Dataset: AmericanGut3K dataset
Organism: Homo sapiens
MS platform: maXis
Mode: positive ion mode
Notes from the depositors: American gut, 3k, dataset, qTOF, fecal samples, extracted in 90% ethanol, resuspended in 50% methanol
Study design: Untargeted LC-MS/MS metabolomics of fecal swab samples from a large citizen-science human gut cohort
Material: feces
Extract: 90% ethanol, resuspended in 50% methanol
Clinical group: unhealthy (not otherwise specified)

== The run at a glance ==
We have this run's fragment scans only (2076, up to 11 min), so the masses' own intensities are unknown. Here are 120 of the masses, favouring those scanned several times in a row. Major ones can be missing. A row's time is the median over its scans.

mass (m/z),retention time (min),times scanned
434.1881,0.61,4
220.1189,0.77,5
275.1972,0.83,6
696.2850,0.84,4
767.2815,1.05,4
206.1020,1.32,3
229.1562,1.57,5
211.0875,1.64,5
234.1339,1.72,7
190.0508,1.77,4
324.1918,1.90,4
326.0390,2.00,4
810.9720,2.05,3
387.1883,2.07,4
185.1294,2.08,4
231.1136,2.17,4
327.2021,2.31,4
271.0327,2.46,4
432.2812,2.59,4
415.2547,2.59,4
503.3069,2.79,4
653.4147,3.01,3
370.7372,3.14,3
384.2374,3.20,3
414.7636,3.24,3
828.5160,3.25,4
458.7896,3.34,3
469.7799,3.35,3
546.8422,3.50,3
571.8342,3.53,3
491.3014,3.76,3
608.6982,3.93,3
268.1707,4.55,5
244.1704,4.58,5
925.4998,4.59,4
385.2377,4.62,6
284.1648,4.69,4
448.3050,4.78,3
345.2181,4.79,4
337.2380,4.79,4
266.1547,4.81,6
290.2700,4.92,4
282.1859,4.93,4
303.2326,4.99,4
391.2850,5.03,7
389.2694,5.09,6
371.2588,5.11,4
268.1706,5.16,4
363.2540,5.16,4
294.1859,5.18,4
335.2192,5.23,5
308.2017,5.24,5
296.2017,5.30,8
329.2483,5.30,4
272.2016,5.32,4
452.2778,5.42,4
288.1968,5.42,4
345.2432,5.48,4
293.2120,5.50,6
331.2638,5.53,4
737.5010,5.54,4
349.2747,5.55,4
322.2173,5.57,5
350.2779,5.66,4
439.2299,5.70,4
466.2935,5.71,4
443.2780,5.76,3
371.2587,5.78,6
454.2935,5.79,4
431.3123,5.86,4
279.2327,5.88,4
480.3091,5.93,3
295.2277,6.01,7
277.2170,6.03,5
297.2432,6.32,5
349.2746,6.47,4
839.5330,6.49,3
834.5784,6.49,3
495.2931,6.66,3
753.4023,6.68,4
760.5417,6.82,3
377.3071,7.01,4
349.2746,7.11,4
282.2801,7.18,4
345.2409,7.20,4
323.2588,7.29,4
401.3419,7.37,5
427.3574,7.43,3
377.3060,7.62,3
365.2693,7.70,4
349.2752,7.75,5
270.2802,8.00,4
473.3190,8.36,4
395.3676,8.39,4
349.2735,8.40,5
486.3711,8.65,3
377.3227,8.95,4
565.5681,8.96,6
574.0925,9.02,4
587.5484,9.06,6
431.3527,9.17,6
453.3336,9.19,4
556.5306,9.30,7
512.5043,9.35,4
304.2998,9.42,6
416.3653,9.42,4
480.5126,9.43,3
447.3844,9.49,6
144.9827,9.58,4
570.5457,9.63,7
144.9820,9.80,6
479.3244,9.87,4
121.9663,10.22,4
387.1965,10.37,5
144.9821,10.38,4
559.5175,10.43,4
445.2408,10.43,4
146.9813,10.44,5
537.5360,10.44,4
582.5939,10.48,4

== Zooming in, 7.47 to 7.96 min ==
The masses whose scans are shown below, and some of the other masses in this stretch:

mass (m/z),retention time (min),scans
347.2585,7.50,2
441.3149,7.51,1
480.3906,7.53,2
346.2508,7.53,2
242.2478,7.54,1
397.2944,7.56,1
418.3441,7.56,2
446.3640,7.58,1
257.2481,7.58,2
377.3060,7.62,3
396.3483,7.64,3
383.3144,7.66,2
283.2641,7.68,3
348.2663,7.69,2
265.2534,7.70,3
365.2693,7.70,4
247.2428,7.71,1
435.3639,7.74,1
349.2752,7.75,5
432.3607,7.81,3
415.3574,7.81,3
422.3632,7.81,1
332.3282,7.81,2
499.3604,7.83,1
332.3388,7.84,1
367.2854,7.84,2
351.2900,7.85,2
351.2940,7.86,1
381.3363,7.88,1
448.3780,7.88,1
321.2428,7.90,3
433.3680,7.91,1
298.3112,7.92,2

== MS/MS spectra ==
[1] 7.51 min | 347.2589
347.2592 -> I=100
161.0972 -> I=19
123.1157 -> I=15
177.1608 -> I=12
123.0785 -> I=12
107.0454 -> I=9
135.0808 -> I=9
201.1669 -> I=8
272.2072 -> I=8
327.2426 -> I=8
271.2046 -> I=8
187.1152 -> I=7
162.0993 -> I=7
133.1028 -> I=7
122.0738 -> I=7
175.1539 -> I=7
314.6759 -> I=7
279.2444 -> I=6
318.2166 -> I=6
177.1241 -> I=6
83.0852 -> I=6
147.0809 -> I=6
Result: Best ion formula, uncertain: C22H35O3+.

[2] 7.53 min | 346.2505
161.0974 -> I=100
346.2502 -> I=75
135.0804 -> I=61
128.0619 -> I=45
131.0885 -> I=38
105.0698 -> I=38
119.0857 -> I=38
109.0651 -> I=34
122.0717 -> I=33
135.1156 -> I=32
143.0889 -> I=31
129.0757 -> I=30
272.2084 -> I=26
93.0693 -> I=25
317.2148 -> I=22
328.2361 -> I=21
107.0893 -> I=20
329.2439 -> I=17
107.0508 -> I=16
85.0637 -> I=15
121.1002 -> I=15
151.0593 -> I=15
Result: Fragments with one fitting formula: 119.0857 C9H11+, 105.0698 C8H9+. Tentative formulas, best first: C17H36N3O2S+, score 0.41; C20H32N3O2+, score 0.10.

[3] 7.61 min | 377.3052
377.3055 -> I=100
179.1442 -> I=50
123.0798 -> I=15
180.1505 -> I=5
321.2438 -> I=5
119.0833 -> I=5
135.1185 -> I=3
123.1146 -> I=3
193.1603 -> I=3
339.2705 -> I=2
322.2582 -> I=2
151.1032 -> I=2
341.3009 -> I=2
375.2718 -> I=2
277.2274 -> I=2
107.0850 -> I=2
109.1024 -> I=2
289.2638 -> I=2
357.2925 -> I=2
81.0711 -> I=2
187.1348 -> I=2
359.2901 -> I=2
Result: Likely formula C24H40O3 ([M+H]+, ion C24H41O3+).
Assigned peaks:
135.1185: C10H15+
179.1442: C12H19O+ (C12H22O2 lost)
193.1603: C13H21O+ (C11H20O2 lost)
321.2438: C20H33O3+ (C4H8 lost)
377.3055: C24H41O3+ (precursor)

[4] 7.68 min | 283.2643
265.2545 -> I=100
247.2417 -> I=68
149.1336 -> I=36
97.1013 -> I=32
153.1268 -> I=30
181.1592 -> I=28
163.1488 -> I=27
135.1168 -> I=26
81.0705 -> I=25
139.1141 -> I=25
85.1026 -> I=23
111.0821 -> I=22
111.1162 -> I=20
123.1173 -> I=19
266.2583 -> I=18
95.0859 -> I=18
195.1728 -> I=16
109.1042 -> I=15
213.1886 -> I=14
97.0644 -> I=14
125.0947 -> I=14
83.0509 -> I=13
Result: The ion is C18H35O2+.
Assigned peaks:
81.0705: C6H9+
85.1026: C6H13+ (C12H22O2 lost)
95.0859: C7H11+ (C11H24O2 lost)
97.0644: C6H9O+ (C12H26O lost)
97.1013: C7H13+ (C11H22O2 lost)
123.1173: C9H15+ (C9H20O2 lost)
135.1168: C10H15+
149.1336: C11H17+
181.1592: C12H21O+ (C6H14O lost)
247.2417: C18H31+ (2 H2O lost)
265.2545: C18H33O+ (H2O lost)

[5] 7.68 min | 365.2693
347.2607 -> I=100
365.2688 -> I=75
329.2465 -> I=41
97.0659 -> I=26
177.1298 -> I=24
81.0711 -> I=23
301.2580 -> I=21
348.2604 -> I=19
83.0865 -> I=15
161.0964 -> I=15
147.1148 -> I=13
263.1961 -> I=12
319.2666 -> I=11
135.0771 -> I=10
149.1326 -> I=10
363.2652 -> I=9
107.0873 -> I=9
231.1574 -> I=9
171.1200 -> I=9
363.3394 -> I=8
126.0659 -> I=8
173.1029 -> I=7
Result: The ion is C22H37O4+.
Assigned peaks:
81.0711: C6H9+
83.0865: C6H11+
97.0659: C6H9O+
149.1326: C11H17+
161.0964: C11H13O+
319.2666: C21H35O2+ (CH2O2 lost)
347.2607: C22H35O3+ (H2O lost)
365.2688: C22H37O4+ (precursor)

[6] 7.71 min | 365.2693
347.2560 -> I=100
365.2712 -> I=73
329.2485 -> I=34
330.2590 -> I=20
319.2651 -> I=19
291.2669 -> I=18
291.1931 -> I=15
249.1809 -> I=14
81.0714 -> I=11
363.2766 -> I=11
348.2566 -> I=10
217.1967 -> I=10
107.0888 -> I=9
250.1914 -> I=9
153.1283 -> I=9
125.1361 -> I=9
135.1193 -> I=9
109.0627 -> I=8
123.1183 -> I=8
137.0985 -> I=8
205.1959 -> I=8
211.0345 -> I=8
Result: The ion is C22H37O4+. A better scan would help confirm this.

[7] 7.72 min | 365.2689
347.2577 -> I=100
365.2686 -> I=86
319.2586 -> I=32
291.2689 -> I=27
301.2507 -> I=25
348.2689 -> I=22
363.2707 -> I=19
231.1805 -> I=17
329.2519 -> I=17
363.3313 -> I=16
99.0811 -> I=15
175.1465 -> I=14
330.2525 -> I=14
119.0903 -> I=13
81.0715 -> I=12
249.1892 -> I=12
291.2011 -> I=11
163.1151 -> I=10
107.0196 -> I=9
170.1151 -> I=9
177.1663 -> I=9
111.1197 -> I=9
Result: Likely formula C22H36O4 ([M+H]+, ion C22H37O4+).

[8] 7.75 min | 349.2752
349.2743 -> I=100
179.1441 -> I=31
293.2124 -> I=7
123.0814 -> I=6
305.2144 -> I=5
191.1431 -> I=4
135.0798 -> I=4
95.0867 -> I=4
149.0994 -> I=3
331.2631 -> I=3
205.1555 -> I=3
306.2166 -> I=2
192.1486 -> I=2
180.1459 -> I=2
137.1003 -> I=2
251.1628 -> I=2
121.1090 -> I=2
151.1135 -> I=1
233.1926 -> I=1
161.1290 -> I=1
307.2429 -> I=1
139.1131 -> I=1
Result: Best ion formula, uncertain: C22H37O3+. A better scan would help confirm this.
Assigned peaks:
95.0867: C7H11+
123.0814: C8H11O+
139.1131: C9H15O+
179.1441: C12H19O+ (C10H18O2 lost)
191.1431: C13H19O+ (C9H18O2 lost)
233.1926: C16H25O+ (C6H12O2 lost)
293.2124: C18H29O3+ (C4H8 lost)
305.2144: C19H29O3+ (C3H8 lost)
331.2631: C22H35O2+ (H2O lost)
349.2743: C22H37O3+ (precursor)

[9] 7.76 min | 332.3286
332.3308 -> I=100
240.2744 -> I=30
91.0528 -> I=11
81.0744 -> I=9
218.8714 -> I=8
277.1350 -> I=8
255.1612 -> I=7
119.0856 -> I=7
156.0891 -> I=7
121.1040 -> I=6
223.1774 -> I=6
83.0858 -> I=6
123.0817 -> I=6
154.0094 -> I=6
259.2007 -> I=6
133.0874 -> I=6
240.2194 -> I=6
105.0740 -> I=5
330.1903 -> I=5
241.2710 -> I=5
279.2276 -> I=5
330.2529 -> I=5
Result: Best ion formula, uncertain: C23H42N+. A better scan would help confirm this.

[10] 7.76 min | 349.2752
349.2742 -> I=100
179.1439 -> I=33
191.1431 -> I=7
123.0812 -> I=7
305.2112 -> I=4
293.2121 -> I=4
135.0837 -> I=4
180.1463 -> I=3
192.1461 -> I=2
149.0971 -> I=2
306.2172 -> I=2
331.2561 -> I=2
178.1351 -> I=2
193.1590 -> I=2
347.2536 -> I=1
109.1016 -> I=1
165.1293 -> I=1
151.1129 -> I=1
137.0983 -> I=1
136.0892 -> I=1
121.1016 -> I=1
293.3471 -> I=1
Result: Best ion formula, uncertain: C22H37O3+. A better scan would help confirm this.
Assigned peaks:
109.1016: C8H13+
123.0812: C8H11O+
149.0971: C10H13O+
179.1439: C12H19O+ (C10H18O2 lost)
191.1431: C13H19O+ (C9H18O2 lost)
193.1590: C13H21O+ (C9H16O2 lost)
293.2121: C18H29O3+ (C4H8 lost)
305.2112: C19H29O3+ (C3H8 lost)
349.2742: C22H37O3+ (precursor)

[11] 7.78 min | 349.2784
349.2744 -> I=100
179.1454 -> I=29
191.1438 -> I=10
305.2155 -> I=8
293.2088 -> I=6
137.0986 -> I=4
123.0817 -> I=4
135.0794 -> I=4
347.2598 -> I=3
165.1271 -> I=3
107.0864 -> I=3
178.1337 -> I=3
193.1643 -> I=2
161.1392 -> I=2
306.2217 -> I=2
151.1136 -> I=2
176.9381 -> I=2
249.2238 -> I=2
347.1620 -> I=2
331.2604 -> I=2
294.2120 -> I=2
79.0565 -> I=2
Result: Fragments with one fitting formula: 123.0817 C8H11O+, 107.0864 C8H11+.

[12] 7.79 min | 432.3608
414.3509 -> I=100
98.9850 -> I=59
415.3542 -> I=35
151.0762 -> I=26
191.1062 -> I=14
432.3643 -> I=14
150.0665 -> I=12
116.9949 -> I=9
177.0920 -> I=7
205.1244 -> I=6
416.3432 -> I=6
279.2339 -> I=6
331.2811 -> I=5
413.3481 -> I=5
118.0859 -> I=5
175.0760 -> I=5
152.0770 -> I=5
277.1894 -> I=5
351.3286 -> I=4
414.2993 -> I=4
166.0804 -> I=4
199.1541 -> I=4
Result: Best ion formula, uncertain: C26H46N3O2+. A better scan would help confirm this.
Assigned peaks:
118.0859: C5H12NO2+
150.0665: C7H8N3O+
151.0762: C9H11O2+
175.0760: C11H11O2+
177.0920: C11H13O2+
191.1062: C10H13N3O+•
205.1244: C13H17O2+
279.2339: C18H31O2+ (C8H15N3 lost)
351.3286: C23H43O2+ (C3H3N3 lost)
414.3509: C26H44N3O+ (H2O lost)
432.3643: C26H46N3O2+ (precursor)

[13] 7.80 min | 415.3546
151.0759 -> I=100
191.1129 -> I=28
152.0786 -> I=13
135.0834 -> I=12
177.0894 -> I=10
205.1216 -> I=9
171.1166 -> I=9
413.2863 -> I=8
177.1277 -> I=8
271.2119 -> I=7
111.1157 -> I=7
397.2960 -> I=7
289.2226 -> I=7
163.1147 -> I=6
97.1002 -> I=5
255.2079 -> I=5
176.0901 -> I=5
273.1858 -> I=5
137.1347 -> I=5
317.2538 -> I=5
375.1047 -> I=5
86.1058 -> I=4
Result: Best ion formula, uncertain: C28H47O2+. A better scan would help confirm this.
Assigned peaks:
151.0759: C9H11O2+
171.1166: C13H15+
177.1277: C12H17O+
273.1858: C18H25O2+ (C10H22 lost)
Possible structures for C28H46O2 [M+H]+ (probability):
CC(=CCCC1(C)CCc2cc(O)c(C)c(C)c2O1)CCCC(C)CCCC(C)C 0.08
dehydro-gamma-tocopherol, Cc1c(O)cc2c(c1C)OC(C)(CCCC(C)CCCC(C)CCCC(C)C)C=C2 0.08
CC(=CCCC(C)CCCC1(C)CCc2c(C)c(O)cc(C)c2O1)CCCC(C)C 0.05
CC(C)=CCCC(C)CCCC(C)CCCC1(C)CCc2cc(O)c(C)c(C)c2O1 0.05
CC(=CCCC(C)CCCC1(C)CCc2cc(O)c(C)c(C)c2O1)CCCC(C)C 0.04
not listed 0.70

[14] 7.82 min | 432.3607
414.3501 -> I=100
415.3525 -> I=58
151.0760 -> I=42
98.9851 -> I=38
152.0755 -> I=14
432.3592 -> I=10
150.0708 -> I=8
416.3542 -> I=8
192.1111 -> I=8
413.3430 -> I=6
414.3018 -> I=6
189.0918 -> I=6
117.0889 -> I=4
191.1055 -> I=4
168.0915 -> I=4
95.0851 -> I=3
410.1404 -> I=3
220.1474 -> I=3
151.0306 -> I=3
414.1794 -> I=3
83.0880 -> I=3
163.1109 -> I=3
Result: Best ion formula, uncertain: C26H46N3O2+. A better scan would help confirm this.
Assigned peaks:
151.0760: C9H11O2+
189.0918: C12H13O2+
414.3501: C26H44N3O+ (H2O lost)
432.3592: C26H46N3O2+ (precursor)

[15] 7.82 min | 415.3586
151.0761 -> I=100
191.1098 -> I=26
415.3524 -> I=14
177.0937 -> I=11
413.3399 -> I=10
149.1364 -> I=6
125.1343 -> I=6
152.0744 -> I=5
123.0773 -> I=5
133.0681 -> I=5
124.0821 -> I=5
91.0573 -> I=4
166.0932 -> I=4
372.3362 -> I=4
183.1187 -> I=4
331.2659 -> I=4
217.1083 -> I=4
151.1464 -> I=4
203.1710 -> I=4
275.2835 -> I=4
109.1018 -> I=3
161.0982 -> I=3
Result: Best ion formula, uncertain: C28H47O2+. A better scan would help confirm this.
Assigned peaks:
151.0761: C9H11O2+
183.1187: C14H15+
331.2659: C22H35O2+ (C6H12 lost)
Possible structures for C28H46O2 [M+H]+ (probability):
CC(=CCCC1(C)CCc2cc(O)c(C)c(C)c2O1)CCCC(C)CCCC(C)C 0.09
dehydro-gamma-tocopherol, Cc1c(O)cc2c(c1C)OC(C)(CCCC(C)CCCC(C)CCCC(C)C)C=C2 0.09
CC(=CCCC(C)CCCC1(C)CCc2c(C)c(O)cc(C)c2O1)CCCC(C)C 0.06
CC(C)=CCCC(C)CCCC(C)CCCC1(C)CCc2cc(O)c(C)c(C)c2O1 0.06
CC(=CCCC(C)CCCC1(C)CCc2cc(O)c(C)c(C)c2O1)CCCC(C)C 0.05
not listed 0.65

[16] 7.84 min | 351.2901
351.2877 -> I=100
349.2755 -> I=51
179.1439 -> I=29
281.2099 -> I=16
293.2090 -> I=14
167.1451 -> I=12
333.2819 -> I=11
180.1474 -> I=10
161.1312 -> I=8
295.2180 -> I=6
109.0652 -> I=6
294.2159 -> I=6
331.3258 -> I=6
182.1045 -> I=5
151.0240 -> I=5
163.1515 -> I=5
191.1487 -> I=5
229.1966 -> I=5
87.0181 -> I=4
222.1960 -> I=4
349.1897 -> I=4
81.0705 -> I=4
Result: Neutral losses: H2O to 333.2819. Fragments with one fitting formula: 81.0705 C6H9+.

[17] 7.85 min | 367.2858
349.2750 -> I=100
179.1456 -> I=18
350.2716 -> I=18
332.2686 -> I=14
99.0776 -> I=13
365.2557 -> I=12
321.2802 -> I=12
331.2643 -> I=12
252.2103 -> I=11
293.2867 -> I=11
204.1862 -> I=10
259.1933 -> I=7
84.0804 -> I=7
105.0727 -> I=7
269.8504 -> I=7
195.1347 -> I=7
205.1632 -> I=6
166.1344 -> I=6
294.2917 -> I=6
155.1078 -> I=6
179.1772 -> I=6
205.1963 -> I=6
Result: Best ion formula, uncertain: C22H39O4+.
Assigned peaks:
155.1078: C9H15O2+
205.1963: C15H25+ (C7H14O4 lost)
293.2867: C20H37O+ (C2H2O3 lost)
321.2802: C21H37O2+ (CH2O2 lost)
331.2643: C22H35O2+ (2 H2O lost)
349.2750: C22H37O3+ (H2O lost)

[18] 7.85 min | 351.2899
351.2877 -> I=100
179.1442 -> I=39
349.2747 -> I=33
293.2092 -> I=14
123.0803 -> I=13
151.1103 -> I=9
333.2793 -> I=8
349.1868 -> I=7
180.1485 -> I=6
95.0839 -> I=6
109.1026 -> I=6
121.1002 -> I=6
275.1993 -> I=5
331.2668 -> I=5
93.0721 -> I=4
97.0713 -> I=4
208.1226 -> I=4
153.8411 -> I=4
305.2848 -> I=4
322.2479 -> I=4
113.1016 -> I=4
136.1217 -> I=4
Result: Neutral losses: CH2O2 to 305.2848. Fragments with one fitting formula: 109.1026 C8H13+.

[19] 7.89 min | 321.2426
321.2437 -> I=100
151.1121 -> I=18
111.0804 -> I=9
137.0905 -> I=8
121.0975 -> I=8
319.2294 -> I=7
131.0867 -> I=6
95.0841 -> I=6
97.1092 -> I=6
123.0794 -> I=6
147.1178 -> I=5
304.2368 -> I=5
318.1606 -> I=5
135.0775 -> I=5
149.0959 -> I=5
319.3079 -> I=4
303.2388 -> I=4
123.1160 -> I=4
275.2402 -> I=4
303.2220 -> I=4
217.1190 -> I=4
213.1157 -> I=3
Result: The ion is C20H33O3+.

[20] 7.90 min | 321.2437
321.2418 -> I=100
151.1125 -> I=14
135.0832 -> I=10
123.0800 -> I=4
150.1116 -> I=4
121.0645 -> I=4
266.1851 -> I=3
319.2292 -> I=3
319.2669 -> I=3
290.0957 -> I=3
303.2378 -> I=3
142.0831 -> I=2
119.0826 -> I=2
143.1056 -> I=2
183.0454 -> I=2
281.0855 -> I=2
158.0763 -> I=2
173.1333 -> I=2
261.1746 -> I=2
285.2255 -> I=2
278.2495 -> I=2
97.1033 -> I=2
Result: Best ion formula, uncertain: C20H33O3+.

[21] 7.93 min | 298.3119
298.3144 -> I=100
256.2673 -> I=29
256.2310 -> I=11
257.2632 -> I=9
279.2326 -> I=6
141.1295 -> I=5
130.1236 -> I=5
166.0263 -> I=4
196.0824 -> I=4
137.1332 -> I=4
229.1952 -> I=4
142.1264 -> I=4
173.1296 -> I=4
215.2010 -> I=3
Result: Neutral losses: C3H6 to 256.2673. Fragments with one fitting formula: 130.1236 C7H16NO+.

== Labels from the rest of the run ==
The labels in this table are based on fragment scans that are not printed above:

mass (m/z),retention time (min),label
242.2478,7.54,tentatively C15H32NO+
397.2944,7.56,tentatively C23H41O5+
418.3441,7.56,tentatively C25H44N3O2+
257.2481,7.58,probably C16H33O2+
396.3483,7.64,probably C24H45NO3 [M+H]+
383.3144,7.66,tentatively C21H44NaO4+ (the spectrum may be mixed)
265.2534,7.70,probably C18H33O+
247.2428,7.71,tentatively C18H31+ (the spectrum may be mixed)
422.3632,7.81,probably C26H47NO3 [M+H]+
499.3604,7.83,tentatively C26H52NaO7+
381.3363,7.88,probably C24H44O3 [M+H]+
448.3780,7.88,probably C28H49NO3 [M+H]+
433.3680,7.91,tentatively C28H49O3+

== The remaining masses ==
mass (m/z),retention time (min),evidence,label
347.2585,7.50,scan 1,tentatively C22H35O3+
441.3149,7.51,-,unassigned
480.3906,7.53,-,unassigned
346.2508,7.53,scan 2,unassigned
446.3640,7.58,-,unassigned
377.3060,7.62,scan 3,probably C24H40O3 [M+H]+
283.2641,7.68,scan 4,C18H35O2+
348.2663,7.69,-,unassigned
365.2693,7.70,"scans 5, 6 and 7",probably C22H36O4 [M+H]+
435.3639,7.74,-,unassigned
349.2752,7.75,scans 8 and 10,tentatively C22H37O3+
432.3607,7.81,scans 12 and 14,tentatively C26H46N3O2+
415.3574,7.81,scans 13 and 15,tentatively C28H47O2+
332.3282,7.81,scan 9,tentatively C23H42N+
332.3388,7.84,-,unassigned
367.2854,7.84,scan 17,tentatively C22H39O4+
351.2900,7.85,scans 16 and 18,unassigned
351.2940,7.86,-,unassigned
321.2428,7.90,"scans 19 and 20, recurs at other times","probably C20H33O3+ (perhaps background, or a peak's tail)"
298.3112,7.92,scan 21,unassigned